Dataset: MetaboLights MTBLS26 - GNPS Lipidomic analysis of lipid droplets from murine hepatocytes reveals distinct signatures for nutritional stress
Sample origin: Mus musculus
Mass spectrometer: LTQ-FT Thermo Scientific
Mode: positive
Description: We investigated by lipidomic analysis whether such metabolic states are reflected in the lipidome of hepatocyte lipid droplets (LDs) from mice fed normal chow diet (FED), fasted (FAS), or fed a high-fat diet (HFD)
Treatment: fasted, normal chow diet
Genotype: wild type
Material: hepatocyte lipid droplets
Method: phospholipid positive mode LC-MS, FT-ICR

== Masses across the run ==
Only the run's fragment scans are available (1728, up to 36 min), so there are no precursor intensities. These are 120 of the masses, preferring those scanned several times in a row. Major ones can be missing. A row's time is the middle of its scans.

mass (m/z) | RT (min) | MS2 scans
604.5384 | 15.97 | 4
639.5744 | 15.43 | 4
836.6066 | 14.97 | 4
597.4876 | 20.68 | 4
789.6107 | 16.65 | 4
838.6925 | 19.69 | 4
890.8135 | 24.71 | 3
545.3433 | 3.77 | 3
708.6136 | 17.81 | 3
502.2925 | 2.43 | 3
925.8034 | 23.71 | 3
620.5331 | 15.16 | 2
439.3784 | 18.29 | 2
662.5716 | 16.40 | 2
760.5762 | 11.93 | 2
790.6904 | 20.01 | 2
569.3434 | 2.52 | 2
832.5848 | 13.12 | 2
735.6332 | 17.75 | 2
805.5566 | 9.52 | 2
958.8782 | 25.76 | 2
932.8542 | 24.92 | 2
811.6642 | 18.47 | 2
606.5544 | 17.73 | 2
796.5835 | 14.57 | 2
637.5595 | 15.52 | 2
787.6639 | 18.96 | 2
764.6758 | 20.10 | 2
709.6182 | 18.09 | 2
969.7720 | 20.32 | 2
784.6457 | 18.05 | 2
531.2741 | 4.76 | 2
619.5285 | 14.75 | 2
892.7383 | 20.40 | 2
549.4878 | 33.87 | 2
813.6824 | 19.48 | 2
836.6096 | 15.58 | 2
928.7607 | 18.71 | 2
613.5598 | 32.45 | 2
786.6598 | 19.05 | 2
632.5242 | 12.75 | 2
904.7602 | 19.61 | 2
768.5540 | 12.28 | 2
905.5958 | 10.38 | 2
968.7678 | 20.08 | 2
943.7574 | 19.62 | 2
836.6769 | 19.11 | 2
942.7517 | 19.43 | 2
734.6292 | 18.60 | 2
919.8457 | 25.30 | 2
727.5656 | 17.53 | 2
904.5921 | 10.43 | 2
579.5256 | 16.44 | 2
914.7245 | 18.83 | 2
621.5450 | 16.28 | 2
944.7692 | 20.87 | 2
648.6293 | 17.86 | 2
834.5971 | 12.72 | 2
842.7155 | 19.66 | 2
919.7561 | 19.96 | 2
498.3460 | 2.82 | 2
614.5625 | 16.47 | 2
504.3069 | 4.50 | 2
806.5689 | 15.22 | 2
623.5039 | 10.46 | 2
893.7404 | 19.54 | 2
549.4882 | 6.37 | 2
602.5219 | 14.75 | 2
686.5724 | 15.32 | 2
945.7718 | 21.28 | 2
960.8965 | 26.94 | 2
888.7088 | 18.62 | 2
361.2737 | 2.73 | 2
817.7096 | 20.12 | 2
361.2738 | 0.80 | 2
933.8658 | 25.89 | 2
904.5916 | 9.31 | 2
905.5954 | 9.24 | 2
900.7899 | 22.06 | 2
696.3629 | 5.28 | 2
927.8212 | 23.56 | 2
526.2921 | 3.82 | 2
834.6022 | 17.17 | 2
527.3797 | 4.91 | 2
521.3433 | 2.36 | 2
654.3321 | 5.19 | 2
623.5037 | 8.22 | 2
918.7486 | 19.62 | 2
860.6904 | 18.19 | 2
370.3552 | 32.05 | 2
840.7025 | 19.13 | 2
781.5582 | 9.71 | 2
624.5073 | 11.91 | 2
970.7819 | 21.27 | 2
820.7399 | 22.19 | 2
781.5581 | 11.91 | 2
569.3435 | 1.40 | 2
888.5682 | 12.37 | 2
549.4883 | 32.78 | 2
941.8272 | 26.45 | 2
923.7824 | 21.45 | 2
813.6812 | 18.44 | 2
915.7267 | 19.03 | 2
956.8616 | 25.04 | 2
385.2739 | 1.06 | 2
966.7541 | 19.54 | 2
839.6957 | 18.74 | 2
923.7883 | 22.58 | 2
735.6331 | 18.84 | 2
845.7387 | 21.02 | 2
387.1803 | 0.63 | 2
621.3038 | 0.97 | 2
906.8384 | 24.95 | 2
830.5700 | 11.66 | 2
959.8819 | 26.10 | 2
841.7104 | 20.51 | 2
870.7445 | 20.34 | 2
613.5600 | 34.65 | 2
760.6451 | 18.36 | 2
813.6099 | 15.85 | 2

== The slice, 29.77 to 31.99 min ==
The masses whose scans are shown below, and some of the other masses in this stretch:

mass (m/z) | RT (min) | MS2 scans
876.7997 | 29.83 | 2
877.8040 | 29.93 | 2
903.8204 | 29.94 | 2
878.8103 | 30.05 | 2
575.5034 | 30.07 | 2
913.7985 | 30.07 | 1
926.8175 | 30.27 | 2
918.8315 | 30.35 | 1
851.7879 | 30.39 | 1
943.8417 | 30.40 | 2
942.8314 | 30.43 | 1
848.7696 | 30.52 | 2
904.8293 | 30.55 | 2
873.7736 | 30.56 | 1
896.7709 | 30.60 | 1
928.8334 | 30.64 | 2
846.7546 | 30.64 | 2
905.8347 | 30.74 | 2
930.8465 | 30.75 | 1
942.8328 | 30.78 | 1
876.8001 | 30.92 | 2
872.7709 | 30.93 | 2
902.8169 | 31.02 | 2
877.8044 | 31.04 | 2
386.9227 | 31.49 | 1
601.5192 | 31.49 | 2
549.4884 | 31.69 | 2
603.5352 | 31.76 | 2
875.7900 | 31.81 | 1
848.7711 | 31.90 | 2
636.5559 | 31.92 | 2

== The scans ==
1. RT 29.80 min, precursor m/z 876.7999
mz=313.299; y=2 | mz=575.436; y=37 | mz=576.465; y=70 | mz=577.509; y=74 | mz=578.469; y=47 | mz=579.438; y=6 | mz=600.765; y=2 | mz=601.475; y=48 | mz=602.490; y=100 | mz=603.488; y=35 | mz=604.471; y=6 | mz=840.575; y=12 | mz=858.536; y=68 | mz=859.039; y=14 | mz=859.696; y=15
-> Best ion formula, uncertain: C55H106NO6+. This scan alone may not settle the call. Much of the strong signal is not assigned to this ion.

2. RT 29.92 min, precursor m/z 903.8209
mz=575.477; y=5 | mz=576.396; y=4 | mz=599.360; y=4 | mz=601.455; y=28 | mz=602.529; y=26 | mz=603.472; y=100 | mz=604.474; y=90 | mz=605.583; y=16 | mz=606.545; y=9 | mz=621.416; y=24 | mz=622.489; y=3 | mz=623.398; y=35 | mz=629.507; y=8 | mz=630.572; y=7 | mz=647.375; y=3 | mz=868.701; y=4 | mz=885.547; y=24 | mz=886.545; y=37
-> Best ion formula, uncertain: C57H108NO6+. What was isolated is the M+1 isotope of that ion.

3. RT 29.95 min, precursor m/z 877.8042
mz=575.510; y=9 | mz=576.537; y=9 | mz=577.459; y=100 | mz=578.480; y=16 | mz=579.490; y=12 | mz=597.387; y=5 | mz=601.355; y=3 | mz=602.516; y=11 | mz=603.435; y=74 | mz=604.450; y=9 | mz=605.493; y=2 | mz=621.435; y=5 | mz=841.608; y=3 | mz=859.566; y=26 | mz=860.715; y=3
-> Best ion formula, uncertain: C55H106NO6+. What was isolated is the M+1 isotope of that ion.

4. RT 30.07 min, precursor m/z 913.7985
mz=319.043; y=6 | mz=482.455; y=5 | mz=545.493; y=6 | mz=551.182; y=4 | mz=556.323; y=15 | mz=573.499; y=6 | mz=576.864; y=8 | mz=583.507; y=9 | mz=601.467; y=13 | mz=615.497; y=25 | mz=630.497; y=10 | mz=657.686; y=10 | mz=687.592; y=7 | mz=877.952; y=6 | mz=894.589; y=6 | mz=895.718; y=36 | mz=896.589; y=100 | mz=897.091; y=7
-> Best ion formula, uncertain: C57H105N2O6+. This ion alone may not settle the call. Much of the strong signal is not assigned to this ion.

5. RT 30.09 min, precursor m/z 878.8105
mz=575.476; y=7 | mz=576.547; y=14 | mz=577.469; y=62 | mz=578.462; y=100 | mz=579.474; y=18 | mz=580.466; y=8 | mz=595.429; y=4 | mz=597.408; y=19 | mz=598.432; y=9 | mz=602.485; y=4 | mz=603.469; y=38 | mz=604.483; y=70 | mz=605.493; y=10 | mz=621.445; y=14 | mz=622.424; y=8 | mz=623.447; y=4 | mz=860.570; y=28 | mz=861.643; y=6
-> Best ion formula, uncertain: C55H108NO6+. This scan alone may not settle the call. Much of the strong signal is not assigned to this ion.

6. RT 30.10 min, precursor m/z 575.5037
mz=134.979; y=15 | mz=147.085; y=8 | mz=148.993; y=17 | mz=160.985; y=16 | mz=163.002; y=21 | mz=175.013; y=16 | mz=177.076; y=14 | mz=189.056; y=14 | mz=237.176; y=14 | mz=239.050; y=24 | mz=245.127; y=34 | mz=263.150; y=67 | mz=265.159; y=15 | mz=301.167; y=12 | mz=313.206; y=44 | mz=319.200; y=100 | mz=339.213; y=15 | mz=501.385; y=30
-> Best ion formula, uncertain: C37H67O4+. This scan alone may not settle the call. Much of the strong signal is not assigned to this ion.

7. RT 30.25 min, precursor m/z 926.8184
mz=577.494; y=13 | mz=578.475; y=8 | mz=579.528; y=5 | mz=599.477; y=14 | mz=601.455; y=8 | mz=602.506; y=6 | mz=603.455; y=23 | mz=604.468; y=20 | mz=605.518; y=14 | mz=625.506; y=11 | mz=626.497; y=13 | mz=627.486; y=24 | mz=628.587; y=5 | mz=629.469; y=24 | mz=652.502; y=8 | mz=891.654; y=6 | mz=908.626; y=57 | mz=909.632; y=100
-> Best ion formula, uncertain: C59H108NO6+. This scan alone may not settle the call. Much of the strong signal is not assigned to this ion.

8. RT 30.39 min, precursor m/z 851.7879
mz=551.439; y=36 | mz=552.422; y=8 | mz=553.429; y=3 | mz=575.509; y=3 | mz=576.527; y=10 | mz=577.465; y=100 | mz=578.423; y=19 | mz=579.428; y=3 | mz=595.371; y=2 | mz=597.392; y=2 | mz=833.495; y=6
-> Best ion formula, uncertain: C53H104NO6+. What was isolated is the M+1 isotope of that ion.

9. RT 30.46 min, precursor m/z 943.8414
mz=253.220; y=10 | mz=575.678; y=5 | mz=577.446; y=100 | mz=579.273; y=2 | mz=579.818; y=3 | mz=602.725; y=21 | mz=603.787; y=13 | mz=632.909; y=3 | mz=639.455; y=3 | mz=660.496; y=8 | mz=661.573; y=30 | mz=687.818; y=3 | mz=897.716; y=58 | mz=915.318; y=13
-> Best ion formula, uncertain: C59H111N2O6+. This ion alone may not settle the call.
Assigned peaks: 577.446: C35H61O6+ | 661.573: C42H77O5+

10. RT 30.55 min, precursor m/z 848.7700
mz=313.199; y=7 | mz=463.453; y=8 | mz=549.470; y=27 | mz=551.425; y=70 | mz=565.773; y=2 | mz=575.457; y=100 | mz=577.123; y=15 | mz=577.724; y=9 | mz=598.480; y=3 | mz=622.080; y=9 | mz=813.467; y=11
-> Best ion formula, uncertain: C53H102NO6+. This scan alone may not settle the call. Much of the strong signal is not assigned to this ion.

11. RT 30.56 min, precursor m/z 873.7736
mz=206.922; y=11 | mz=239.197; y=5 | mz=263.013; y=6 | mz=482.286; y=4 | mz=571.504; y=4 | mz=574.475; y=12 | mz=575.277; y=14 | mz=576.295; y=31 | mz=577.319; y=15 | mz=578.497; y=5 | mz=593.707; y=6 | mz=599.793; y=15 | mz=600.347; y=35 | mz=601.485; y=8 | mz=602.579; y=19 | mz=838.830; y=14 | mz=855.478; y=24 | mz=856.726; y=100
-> Best ion formula, uncertain: C55H102NO6+. What was isolated is the M+1 isotope of that ion.

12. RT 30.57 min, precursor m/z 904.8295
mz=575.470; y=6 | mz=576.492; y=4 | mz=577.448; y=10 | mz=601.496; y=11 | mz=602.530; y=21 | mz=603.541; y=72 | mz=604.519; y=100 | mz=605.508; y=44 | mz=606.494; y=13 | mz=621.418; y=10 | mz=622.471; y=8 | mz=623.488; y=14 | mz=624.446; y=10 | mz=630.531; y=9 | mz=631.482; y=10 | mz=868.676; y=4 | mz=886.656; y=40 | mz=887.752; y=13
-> Best ion formula, uncertain: C57H110NO6+. Much of the strong signal is not assigned to this ion.

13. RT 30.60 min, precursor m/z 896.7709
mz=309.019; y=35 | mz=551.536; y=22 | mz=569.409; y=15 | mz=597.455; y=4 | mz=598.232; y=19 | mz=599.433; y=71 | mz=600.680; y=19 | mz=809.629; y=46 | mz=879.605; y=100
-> Best ion formula, uncertain: C55H103NNaO6+. This ion alone may not settle the call. Much of the strong signal is not assigned to this ion.

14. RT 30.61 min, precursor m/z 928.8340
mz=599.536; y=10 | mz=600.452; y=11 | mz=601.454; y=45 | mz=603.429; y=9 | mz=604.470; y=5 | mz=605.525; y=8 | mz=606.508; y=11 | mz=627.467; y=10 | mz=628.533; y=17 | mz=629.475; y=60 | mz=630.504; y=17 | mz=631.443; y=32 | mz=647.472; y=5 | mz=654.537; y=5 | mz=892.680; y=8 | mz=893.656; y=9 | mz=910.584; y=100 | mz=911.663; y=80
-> Best ion formula, uncertain: C59H110NO6+. Much of the strong signal is not assigned to this ion.

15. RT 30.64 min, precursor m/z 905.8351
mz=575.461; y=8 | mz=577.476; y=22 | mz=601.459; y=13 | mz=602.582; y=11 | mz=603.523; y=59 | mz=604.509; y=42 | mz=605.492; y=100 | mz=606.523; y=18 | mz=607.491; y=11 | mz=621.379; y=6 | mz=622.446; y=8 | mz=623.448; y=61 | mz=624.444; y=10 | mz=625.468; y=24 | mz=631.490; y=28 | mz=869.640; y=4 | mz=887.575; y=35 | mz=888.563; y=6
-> Best ion formula, uncertain: C57H110NO6+. What was isolated is the M+1 isotope of that ion.

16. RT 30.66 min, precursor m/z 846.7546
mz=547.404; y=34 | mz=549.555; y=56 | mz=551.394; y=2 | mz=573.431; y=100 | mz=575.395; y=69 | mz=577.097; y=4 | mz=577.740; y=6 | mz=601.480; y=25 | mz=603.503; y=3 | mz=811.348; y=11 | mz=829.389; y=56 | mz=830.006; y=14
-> Best ion formula, uncertain: C53H100NO6+. Much of the strong signal is not assigned to this ion.

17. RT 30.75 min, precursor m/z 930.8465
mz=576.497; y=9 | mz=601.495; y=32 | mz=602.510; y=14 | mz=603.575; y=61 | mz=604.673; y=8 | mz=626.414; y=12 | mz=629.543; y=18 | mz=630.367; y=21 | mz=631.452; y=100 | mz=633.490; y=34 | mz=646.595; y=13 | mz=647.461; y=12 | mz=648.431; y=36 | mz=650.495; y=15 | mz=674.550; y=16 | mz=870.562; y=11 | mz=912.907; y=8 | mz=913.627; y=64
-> Best ion formula, uncertain: C59H112NO6+. Much of the strong signal is not assigned to this ion.

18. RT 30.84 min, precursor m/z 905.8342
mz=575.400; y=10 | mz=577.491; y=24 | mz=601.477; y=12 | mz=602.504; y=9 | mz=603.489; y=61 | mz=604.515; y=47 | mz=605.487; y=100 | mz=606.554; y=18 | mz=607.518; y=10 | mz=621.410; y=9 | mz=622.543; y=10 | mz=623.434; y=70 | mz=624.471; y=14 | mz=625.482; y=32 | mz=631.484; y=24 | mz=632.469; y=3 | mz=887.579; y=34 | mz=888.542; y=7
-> Best ion formula, uncertain: C57H110NO6+. What was isolated is the M+1 isotope of that ion.

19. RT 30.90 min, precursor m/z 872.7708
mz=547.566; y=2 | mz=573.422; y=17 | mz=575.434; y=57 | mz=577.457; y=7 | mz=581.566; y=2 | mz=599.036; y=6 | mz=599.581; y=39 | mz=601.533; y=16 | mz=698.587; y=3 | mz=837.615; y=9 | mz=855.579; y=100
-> Best ion formula, uncertain: C55H102NO6+. Much of the strong signal is not assigned to this ion.

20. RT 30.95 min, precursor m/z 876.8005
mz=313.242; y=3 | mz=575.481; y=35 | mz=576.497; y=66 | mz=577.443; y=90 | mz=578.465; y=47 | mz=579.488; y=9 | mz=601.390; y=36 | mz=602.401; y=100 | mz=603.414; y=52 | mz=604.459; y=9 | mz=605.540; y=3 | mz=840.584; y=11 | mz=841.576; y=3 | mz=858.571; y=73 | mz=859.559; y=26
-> Best ion formula, uncertain: C55H106NO6+. This scan alone may not settle the call. Much of the strong signal is not assigned to this ion.

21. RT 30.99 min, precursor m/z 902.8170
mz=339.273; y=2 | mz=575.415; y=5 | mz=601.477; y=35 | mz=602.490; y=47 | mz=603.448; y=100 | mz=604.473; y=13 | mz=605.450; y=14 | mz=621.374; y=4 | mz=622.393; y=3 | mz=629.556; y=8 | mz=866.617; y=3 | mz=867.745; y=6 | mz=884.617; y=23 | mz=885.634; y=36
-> Best ion formula, uncertain: C57H108NO6+. Much of the strong signal is not assigned to this ion.

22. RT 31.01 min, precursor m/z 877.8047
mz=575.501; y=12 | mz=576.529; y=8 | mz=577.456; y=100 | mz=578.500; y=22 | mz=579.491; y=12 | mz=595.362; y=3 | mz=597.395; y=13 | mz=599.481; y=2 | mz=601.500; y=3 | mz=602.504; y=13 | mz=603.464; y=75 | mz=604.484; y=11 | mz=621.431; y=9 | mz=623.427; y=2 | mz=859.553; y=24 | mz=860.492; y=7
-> Best ion formula, uncertain: C55H106NO6+. What was isolated is the M+1 isotope of that ion.

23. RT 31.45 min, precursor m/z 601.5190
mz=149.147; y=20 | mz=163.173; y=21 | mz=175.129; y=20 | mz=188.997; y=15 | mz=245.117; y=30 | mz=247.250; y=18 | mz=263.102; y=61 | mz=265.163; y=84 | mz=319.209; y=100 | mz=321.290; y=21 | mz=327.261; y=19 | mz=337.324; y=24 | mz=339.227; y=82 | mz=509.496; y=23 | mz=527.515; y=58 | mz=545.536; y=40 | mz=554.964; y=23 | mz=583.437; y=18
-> Best ion formula, uncertain: C39H69O4+. This scan alone may not settle the call. Much of the strong signal is not assigned to this ion.

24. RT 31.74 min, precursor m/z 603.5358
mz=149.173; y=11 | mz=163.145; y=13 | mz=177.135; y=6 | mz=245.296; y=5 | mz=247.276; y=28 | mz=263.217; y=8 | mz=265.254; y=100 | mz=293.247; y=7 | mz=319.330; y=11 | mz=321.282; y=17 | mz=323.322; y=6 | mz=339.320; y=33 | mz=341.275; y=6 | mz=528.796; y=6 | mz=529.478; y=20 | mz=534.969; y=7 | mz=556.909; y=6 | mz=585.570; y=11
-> Best ion formula, uncertain: C39H71O4+. Much of the strong signal is not assigned to this ion.

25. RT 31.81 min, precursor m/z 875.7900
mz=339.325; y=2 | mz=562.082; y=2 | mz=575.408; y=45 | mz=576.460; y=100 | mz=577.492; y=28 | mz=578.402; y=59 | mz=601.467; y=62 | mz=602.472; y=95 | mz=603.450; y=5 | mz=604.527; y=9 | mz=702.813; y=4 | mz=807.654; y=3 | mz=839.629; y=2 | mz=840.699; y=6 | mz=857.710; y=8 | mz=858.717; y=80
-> Best ion formula, uncertain: C55H104NO6+. What was isolated is the M+1 isotope of that ion.

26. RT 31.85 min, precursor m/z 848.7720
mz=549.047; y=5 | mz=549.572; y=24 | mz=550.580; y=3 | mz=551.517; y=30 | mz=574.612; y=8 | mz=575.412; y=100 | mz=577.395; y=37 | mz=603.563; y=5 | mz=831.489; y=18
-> Best ion formula, uncertain: C53H102NO6+. This scan alone may not settle the call. Much of the strong signal is not assigned to this ion.

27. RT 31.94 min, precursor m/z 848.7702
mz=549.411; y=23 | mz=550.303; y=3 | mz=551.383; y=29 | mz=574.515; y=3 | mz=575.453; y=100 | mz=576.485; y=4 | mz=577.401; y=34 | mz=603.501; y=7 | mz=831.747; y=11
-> Best ion formula, uncertain: C53H102NO6+. This scan alone may not settle the call. Much of the strong signal is not assigned to this ion.

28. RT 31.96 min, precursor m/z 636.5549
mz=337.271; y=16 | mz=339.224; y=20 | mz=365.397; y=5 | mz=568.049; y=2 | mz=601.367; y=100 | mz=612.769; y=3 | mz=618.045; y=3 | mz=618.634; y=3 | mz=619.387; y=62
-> Best ion formula, uncertain: C39H74NO5+. This scan alone may not settle the call. Much of the strong signal is not assigned to this ion.

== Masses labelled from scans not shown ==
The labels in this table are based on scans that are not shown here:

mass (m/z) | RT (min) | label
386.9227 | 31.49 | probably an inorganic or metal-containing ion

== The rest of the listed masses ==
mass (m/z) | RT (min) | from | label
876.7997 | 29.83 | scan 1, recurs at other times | tentatively C55H106NO6+ (the spectrum may be mixed) (perhaps background, or a peak's tail)
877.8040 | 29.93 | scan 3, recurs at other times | perhaps an isotope peak of C55H106NO6+ (perhaps background, or a peak's tail)
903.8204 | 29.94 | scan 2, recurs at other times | perhaps an isotope peak of C57H108NO6+ (perhaps background, or a peak's tail)
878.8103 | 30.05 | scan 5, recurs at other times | tentatively C55H108NO6+ (the spectrum may be mixed) (perhaps background, or a peak's tail)
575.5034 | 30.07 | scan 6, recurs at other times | tentatively C37H67O4+ (the spectrum may be mixed) (perhaps background, or a peak's tail)
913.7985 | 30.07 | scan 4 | tentatively C57H105N2O6+ (the spectrum may be mixed)
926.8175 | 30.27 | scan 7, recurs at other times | tentatively C59H108NO6+ (the spectrum may be mixed) (perhaps background, or a peak's tail)
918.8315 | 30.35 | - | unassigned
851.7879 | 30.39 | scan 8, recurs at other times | perhaps an isotope peak of C53H104NO6+ (perhaps background, or a peak's tail)
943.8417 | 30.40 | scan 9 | tentatively C59H111N2O6+
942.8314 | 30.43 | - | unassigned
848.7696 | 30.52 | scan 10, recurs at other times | tentatively C53H102NO6+ (the spectrum may be mixed) (perhaps background, or a peak's tail)
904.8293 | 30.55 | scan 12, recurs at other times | tentatively C57H110NO6+ (the spectrum may be mixed) (perhaps background, or a peak's tail)
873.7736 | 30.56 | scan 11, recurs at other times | perhaps an isotope peak of C55H102NO6+ (perhaps background, or a peak's tail)
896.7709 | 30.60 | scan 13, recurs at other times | tentatively C55H103NNaO6+ (the spectrum may be mixed) (perhaps background, or a peak's tail)
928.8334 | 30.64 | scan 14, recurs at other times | tentatively C59H110NO6+ (the spectrum may be mixed) (perhaps background, or a peak's tail)
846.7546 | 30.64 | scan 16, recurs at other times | tentatively C53H100NO6+ (the spectrum may be mixed) (perhaps background, or a peak's tail)
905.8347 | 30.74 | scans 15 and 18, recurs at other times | perhaps an isotope peak of C57H110NO6+ (perhaps background, or a peak's tail)
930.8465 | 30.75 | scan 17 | tentatively C59H112NO6+ (the spectrum may be mixed)
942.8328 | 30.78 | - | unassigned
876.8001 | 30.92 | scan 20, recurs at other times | tentatively C55H106NO6+ (the spectrum may be mixed) (perhaps background, or a peak's tail)
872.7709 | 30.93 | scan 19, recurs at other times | tentatively C55H102NO6+ (the spectrum may be mixed) (perhaps background, or a peak's tail)
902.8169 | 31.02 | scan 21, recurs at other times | tentatively C57H108NO6+ (the spectrum may be mixed) (perhaps background, or a peak's tail)
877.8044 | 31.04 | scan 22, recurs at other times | perhaps an isotope peak of C55H106NO6+ (perhaps background, or a peak's tail)
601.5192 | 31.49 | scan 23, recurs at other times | tentatively C39H69O4+ (the spectrum may be mixed) (perhaps background, or a peak's tail)
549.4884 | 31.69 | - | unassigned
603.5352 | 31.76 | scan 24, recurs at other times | tentatively C39H71O4+ (the spectrum may be mixed) (perhaps background, or a peak's tail)
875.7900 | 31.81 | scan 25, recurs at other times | perhaps an isotope peak of C55H104NO6+ (perhaps background, or a peak's tail)
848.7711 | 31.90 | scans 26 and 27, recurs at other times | tentatively C53H102NO6+ (the spectrum may be mixed) (perhaps background, or a peak's tail)
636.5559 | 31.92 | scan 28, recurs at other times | tentatively C39H74NO5+ (the spectrum may be mixed) (perhaps background, or a peak's tail)